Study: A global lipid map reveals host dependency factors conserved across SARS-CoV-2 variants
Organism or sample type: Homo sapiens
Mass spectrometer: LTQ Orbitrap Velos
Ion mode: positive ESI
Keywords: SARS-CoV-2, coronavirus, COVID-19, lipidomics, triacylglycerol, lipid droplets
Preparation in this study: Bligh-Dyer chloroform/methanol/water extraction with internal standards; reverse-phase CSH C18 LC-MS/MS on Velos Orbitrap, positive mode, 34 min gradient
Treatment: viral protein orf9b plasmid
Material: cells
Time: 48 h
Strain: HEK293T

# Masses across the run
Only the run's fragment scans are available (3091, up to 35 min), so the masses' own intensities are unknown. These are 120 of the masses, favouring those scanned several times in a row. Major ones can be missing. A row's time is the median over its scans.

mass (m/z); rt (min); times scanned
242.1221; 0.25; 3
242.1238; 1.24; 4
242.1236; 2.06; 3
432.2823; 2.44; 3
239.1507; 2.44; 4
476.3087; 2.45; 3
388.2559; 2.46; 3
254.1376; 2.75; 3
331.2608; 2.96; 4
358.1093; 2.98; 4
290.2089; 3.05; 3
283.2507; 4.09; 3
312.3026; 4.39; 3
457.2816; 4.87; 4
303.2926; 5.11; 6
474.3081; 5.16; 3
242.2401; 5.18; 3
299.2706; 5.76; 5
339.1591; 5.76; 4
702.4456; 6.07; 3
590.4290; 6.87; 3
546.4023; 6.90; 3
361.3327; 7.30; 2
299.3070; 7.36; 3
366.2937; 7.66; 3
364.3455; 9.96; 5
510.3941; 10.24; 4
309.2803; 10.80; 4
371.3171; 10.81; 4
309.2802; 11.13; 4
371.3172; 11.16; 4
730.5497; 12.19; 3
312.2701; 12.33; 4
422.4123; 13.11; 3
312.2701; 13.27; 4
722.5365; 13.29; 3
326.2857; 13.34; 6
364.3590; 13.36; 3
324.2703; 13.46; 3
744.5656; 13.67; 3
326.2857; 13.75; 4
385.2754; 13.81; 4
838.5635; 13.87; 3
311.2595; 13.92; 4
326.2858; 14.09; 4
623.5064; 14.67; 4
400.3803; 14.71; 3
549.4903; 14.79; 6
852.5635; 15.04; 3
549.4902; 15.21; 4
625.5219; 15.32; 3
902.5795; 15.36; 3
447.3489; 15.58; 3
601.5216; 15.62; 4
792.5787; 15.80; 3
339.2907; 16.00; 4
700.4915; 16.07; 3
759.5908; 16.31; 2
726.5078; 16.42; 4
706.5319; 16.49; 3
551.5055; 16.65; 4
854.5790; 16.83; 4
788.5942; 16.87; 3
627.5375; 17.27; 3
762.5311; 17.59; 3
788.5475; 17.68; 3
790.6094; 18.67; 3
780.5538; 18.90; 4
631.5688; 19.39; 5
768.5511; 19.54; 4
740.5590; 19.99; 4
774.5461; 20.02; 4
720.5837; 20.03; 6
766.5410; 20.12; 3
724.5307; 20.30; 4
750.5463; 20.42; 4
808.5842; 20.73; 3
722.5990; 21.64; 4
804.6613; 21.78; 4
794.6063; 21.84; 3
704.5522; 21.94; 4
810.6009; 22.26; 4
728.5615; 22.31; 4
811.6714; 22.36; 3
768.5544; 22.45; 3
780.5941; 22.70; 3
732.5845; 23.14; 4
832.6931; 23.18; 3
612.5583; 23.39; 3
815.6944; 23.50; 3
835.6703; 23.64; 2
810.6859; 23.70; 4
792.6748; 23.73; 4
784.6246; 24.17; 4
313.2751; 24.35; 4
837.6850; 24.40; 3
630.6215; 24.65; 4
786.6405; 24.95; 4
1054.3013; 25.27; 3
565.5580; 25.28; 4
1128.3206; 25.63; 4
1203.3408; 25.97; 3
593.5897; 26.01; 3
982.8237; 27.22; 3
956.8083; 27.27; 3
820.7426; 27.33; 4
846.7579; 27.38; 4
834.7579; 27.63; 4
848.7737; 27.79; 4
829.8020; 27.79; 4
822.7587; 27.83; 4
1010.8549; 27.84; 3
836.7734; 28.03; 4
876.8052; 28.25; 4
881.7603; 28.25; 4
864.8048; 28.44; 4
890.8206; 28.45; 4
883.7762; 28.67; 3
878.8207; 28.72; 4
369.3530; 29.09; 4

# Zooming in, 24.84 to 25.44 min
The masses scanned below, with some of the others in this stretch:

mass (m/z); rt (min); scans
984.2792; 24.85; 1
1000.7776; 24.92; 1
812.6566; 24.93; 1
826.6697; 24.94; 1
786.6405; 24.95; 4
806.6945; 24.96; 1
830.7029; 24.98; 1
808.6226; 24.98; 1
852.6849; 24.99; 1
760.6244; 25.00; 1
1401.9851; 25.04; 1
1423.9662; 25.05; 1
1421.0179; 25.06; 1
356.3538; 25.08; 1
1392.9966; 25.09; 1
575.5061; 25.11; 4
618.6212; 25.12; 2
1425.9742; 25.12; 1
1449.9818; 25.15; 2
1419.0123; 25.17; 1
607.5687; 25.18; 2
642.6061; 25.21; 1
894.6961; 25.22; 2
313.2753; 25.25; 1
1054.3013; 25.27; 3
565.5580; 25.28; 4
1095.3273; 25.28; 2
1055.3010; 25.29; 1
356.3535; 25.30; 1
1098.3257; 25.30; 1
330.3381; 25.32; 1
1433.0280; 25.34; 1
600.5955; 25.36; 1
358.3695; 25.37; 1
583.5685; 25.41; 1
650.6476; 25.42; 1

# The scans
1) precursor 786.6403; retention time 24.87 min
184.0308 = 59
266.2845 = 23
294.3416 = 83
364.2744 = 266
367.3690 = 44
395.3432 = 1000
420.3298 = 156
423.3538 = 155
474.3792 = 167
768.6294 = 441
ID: Best ion formula, uncertain: C45H89NO7P+.

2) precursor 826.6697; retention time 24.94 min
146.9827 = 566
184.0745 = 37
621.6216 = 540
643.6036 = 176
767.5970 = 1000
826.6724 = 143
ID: Ion C46H94NNaO7P+, likely [M+Na]+ of C46H94NO7P; structure open. Estimated probability 0.78. Class: Glycerophospholipids.
Annotated peaks:
- m/z 826.6724 C46H94NNaO7P+ (precursor)
- m/z 767.5970 C43H85NaO7P+ (loss of C3H9N)
- m/z 621.6216 C41H81O3+
- m/z 146.9827 C2H5NaO4P+

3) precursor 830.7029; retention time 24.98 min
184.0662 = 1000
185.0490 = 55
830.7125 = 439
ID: Tentatively the lipid PC O-40:1 (C48H97NO7P, [M]+). Estimated probability 0.54.

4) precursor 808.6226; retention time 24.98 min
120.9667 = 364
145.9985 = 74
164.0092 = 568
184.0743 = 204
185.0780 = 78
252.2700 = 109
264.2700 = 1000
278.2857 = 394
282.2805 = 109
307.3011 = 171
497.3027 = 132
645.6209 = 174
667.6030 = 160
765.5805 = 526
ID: Best ion formula, uncertain: C47H87NO7P+. This scan alone may not settle the call. Estimated probability 0.78.
Annotated peaks:
- m/z 765.5805 C45H82O7P+ (loss of C2H5N)
- m/z 667.6030 C45H79O3+
- m/z 645.6209 C43H81O3+
- m/z 307.3011 C21H39O+
- m/z 282.2805 C18H36NO+
- m/z 278.2857 C19H36N+
- m/z 264.2700 C18H34N+
- m/z 252.2700 C17H34N+
- m/z 184.0743 C5H15NO4P+

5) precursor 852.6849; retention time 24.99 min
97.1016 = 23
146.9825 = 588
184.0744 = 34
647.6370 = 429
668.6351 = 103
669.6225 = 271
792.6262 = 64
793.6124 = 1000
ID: Ion C48H96NNaO7P+, likely [M+Na]+ of C48H96NO7P; structure open. Estimated probability 0.77. Class: Glycerophospholipids.
Annotated peaks:
- m/z 793.6124 C45H87NaO7P+ (loss of C3H9N)
- m/z 792.6262 C45H88NNaO6P+ (loss of C3H8O)
- m/z 669.6225 C45H81O3+
- m/z 647.6370 C43H83O3+
- m/z 146.9825 C2H5NaO4P+

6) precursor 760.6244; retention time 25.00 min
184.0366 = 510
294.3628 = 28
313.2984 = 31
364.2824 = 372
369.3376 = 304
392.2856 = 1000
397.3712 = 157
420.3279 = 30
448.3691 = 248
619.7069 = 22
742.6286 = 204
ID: Best ion formula, uncertain: C43H87NO7P+. This scan alone may not settle the call. Estimated probability 0.83.
Annotated peaks:
- m/z 397.3712 C28H47N+•
- m/z 369.3376 C23H45O3+

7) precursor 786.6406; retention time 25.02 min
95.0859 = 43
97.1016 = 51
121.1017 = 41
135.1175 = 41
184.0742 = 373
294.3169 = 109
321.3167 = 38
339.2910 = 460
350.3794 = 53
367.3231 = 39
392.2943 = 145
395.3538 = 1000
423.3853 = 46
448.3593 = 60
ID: Tentatively the lipid PE O-40:2 (C45H88NO7P, [M+H]+). Estimated probability 0.62.
Annotated peaks:
- m/z 423.3853 C27H51O3+
- m/z 395.3538 C25H47O3+
- m/z 392.2943 C20H43NO4P+
- m/z 350.3794 C24H48N+
- m/z 339.2910 C21H39O3+
- m/z 294.3169 C20H40N+
- m/z 184.0742 C5H15NO4P+
- m/z 135.1175 C10H15+
- m/z 121.1017 C9H13+
- m/z 97.1016 C7H13+
- m/z 95.0859 C7H11+

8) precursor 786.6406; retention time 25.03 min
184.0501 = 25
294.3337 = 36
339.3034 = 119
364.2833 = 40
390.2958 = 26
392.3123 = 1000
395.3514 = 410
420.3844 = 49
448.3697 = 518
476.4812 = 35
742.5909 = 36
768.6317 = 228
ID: Composition C45H89NO7P+; not identified further. This scan alone may not settle the call.

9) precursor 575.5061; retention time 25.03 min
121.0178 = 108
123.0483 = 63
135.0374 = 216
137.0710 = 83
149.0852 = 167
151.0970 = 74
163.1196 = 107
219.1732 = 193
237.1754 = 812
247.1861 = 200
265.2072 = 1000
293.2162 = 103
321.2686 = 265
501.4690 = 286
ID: Best ion formula, uncertain: C37H67O4+. This scan alone may not settle the call. Much of the strong signal is not assigned to this ion.

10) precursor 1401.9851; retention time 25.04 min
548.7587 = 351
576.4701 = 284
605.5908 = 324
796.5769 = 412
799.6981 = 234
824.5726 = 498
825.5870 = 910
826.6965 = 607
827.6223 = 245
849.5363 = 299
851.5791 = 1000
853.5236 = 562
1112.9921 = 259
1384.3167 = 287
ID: Best ion formula, uncertain: C77H143O17P2+. This ion alone may not settle the call. Much of the strong signal is not assigned to this ion.

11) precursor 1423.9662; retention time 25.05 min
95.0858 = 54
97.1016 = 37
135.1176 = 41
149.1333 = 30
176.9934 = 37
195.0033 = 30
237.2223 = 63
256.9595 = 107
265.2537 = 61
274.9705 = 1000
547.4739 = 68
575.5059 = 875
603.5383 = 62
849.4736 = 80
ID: Tentatively the lipid CL 68:4 (C77H142O17P2, [M+Na]+). Estimated probability 0.53.
Annotated peaks:
- m/z 274.9705 C3H10NaO9P2+
- m/z 265.2537 C18H33O+
- m/z 256.9595 C3H8NaO8P2+
- m/z 237.2223 C16H29O+
- m/z 135.1176 C10H15+
- m/z 95.0858 C7H11+

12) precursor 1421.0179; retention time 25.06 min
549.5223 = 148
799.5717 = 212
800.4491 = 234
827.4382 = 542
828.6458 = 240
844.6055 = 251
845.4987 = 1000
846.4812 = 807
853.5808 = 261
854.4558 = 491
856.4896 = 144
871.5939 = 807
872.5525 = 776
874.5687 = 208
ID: Best ion formula, uncertain: C77H146NO17P2+. The selected precursor is its M+2 isotope peak.

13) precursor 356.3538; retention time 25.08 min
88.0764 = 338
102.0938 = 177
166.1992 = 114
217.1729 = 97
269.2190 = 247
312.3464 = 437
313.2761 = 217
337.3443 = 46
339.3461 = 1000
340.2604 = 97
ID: Composition C22H46NO2+; not identified further. Much of the strong signal is not assigned to this ion.

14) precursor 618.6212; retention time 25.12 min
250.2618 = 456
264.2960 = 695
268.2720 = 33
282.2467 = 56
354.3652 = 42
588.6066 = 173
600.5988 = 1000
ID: Best ion formula, uncertain: C41H80NO2+. This scan alone may not settle the call. Much of the strong signal is not assigned to this ion.

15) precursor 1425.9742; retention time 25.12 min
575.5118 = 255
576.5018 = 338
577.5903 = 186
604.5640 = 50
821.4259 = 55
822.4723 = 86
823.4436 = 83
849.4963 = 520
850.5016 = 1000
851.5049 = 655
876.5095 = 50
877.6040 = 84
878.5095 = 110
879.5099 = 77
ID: Best ion formula, uncertain: C77H142NaO17P2+. The selected precursor is its M+2 isotope peak.

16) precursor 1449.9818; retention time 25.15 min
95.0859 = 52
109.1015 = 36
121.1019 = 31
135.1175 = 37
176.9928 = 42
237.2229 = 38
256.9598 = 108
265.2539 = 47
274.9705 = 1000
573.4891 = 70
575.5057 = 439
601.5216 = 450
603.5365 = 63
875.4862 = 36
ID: Best ion formula, uncertain: C79H144NaO17P2+. Estimated probability 0.64.
Annotated peaks:
- m/z 274.9705 C3H10NaO9P2+
- m/z 265.2539 C18H33O+
- m/z 256.9598 C3H8NaO8P2+
- m/z 176.9928 C3H7NaO5P+
- m/z 95.0859 C7H11+

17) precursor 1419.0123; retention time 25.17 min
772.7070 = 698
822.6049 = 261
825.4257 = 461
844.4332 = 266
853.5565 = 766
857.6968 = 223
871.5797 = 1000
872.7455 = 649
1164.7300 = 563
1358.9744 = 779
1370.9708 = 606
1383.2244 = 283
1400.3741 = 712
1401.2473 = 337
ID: Best ion formula, uncertain: C77H146NO17P2+. Much of the strong signal is not assigned to this ion.

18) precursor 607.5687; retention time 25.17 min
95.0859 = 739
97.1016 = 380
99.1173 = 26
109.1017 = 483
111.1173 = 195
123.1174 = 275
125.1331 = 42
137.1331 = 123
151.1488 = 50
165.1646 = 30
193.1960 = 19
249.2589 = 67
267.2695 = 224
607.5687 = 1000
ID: Composition C39H75O4+; not identified further. Estimated probability 1.00. Class: Glycerolipids.
Annotated peaks:
- m/z 607.5687 C39H75O4+ (precursor)
- m/z 267.2695 C18H35O+
- m/z 249.2589 C18H33+
- m/z 165.1646 C12H21+
- m/z 151.1488 C11H19+
- m/z 137.1331 C10H17+
- m/z 125.1331 C9H17+
- m/z 123.1174 C9H15+
- m/z 111.1173 C8H15+
- m/z 109.1017 C8H13+
- m/z 97.1016 C7H13+
- m/z 95.0859 C7H11+

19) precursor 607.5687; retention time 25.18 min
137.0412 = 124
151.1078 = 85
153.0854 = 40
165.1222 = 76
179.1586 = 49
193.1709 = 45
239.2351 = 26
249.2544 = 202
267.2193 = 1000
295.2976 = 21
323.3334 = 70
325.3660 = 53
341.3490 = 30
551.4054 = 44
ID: Composition C39H75O4+; not identified further. This scan alone may not settle the call. Much of the strong signal is not assigned to this ion.

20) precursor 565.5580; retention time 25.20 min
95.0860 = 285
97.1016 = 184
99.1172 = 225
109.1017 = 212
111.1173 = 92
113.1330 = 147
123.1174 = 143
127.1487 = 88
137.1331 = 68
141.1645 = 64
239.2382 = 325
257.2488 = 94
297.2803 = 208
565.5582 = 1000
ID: Tentative formulas, best first: C37H73O3+, score 0.82. The first would be C37H72O3 as [M+H]+. Under C37H73O3+: assigned ions: 297.2803 C19H37O2+, 257.2488 C16H33O2+, 239.2382 C16H31O+, 141.1645 C10H21+, 137.1331 C10H17+, 127.1487 C9H19+, 123.1174 C9H15+, 113.1330 C8H17+, 111.1173 C8H15+, 109.1017 C8H13+, 99.1172 C7H15+, 97.1016 C7H13+, 95.0860 C7H11+.

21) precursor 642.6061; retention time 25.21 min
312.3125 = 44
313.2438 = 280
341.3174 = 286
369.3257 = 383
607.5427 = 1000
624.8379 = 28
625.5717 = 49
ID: Best ion formula, uncertain: C39H80NO5+. This scan alone may not settle the call. Much of the strong signal is not assigned to this ion.

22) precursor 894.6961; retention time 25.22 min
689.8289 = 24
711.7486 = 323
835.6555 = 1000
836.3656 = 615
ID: Best ion formula, uncertain: C50H98NNaO8P+. This ion alone may not settle the call.

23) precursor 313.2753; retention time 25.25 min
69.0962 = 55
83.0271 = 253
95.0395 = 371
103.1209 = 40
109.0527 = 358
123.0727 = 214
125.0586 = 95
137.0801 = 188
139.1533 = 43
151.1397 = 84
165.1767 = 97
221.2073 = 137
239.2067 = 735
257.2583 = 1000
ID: Best ion formula, uncertain: C19H37O3+. This scan alone may not settle the call. Much of the strong signal is not assigned to this ion.

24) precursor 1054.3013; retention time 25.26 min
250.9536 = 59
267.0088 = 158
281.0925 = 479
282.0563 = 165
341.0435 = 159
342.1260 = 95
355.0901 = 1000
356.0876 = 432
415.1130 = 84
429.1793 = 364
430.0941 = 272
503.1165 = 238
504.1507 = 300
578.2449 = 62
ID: Reads as siloxane background ion. This scan alone may not settle the call. Estimated probability 0.93.

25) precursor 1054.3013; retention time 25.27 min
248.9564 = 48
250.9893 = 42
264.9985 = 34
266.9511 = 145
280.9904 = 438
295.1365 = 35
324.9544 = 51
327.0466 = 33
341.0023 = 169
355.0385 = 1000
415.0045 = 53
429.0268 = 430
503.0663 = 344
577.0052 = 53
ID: Reads as siloxane background ion. This scan alone may not settle the call. Estimated probability 0.93.

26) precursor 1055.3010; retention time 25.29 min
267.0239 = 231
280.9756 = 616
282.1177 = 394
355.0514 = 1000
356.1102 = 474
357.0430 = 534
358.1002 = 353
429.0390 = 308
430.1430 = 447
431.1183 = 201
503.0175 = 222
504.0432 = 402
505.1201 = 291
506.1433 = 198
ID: Reads as siloxane background ion. This scan alone may not settle the call. Estimated probability 0.93.

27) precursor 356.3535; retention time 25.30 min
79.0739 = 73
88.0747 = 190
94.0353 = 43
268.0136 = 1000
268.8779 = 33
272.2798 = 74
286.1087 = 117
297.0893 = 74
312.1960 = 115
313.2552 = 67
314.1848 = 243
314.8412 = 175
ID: Best ion formula, uncertain: C22H46NO2+. Much of the strong signal is not assigned to this ion.

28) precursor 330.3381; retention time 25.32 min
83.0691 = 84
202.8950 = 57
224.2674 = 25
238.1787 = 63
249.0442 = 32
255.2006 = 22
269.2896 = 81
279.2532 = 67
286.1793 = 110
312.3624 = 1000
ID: Best ion formula, uncertain: C20H44NO2+. Much of the strong signal is not assigned to this ion.

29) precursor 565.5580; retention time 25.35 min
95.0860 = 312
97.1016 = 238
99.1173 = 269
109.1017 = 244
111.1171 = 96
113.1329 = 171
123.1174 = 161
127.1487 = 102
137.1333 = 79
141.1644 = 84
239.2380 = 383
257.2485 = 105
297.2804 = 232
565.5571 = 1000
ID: Tentative formulas, best first: C37H73O3+, score 0.90. The first would be C37H72O3 as [M+H]+. Under C37H73O3+: fragments: 297.2804 C19H37O2+, 257.2485 C16H33O2+, 239.2380 C16H31O+, 141.1644 C10H21+, 137.1333 C10H17+, 127.1487 C9H19+, 123.1174 C9H15+, 113.1329 C8H17+, 111.1171 C8H15+, 109.1017 C8H13+, 99.1173 C7H15+, 97.1016 C7H13+, 95.0860 C7H11+.

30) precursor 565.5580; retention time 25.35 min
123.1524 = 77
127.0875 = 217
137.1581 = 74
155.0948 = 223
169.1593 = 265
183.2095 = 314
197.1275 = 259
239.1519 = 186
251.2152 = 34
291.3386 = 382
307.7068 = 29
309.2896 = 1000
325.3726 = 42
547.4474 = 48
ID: Small ions: 169.1593 C11H21O+, 127.0875 C6H11N2O+.

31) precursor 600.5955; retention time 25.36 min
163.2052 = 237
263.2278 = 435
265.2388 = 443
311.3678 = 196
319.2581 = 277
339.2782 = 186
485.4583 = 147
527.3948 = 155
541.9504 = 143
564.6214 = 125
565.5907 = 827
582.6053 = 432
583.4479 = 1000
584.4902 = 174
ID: Best ion formula, uncertain: C37H78NO4+. This scan alone may not settle the call. Much of the strong signal is not assigned to this ion.

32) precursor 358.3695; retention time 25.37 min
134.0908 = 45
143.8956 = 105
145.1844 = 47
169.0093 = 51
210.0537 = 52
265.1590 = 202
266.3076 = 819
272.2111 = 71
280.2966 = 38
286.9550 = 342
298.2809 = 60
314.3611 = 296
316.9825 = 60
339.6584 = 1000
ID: Best ion formula, uncertain: C22H48NO2+. Much of the strong signal is not assigned to this ion.

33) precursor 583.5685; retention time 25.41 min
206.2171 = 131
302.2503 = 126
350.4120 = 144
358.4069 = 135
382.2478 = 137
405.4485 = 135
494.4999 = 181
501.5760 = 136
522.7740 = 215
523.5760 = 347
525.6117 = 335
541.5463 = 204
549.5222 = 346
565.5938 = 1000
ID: Best ion formula, uncertain: C37H75O4+. This scan alone may not settle the call.

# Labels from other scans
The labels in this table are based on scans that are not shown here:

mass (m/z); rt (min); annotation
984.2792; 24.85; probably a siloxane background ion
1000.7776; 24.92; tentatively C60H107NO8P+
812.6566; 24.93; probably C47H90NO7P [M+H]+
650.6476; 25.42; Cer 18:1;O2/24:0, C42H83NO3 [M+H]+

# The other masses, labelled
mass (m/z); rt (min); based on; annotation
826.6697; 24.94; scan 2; probably C46H94NO7P [M+Na]+
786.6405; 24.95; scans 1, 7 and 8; tentatively PE O-40:2, C45H88NO7P [M+H]+
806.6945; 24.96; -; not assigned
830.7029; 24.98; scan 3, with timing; tentatively PC O-40:1, C48H97NO7P [M]+, though it may just be [M+H]+ of the molecule that gives 852.6849 (C48H96NO7P)
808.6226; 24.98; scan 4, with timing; tentatively C47H87NO7P+, though it may just be [M+Na]+ of the molecule that gives 786.6405 (tentatively PE O-40:2)
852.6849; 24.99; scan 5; probably C48H96NO7P [M+Na]+
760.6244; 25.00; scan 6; tentatively C43H87NO7P+
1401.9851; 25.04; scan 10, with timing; probably [M+H]+ of the molecule that gives 1423.9662 (tentatively CL 68:4)
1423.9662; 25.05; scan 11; tentatively CL 68:4, C77H142O17P2 [M+Na]+
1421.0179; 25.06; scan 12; perhaps an isotope peak of C77H146NO17P2+
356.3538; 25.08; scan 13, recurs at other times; probably C22H46NO2+ (the spectrum may be mixed) (perhaps background, or a peak's tail)
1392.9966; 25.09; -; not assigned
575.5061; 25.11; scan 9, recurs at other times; tentatively C37H67O4+ (the spectrum may be mixed) (perhaps background, or a peak's tail)
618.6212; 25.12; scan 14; tentatively C41H80NO2+ (the spectrum may be mixed)
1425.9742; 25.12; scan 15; perhaps an isotope peak of C77H142NaO17P2+
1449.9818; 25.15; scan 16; tentatively C79H144NaO17P2+
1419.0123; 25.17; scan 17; tentatively C77H146NO17P2+ (the spectrum may be mixed)
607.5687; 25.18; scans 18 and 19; C39H75O4+
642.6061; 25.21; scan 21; tentatively C39H80NO5+ (the spectrum may be mixed)
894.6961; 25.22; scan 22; tentatively C50H98NNaO8P+
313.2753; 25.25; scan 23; tentatively C19H37O3+ (the spectrum may be mixed)
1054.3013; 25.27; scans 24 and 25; probably a siloxane background ion
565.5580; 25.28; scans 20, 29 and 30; not assigned
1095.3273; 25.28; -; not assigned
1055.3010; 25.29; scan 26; probably a siloxane background ion
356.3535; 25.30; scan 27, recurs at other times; tentatively C22H46NO2+ (the spectrum may be mixed) (perhaps background, or a peak's tail)
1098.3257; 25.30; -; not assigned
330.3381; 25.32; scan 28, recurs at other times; tentatively C20H44NO2+ (the spectrum may be mixed) (perhaps background, or a peak's tail)
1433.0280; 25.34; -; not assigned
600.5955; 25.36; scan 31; tentatively C37H78NO4+ (the spectrum may be mixed)
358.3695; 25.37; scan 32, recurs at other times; tentatively C22H48NO2+ (the spectrum may be mixed) (perhaps background, or a peak's tail)
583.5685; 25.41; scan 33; tentatively C37H75O4+

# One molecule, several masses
- At 25.05 min, 2 masses probably come from one molecule, tentatively CL 68:4 (C77H142O17P2): 1423.9662 [M+Na]+ and 1401.9851 [M+H]+.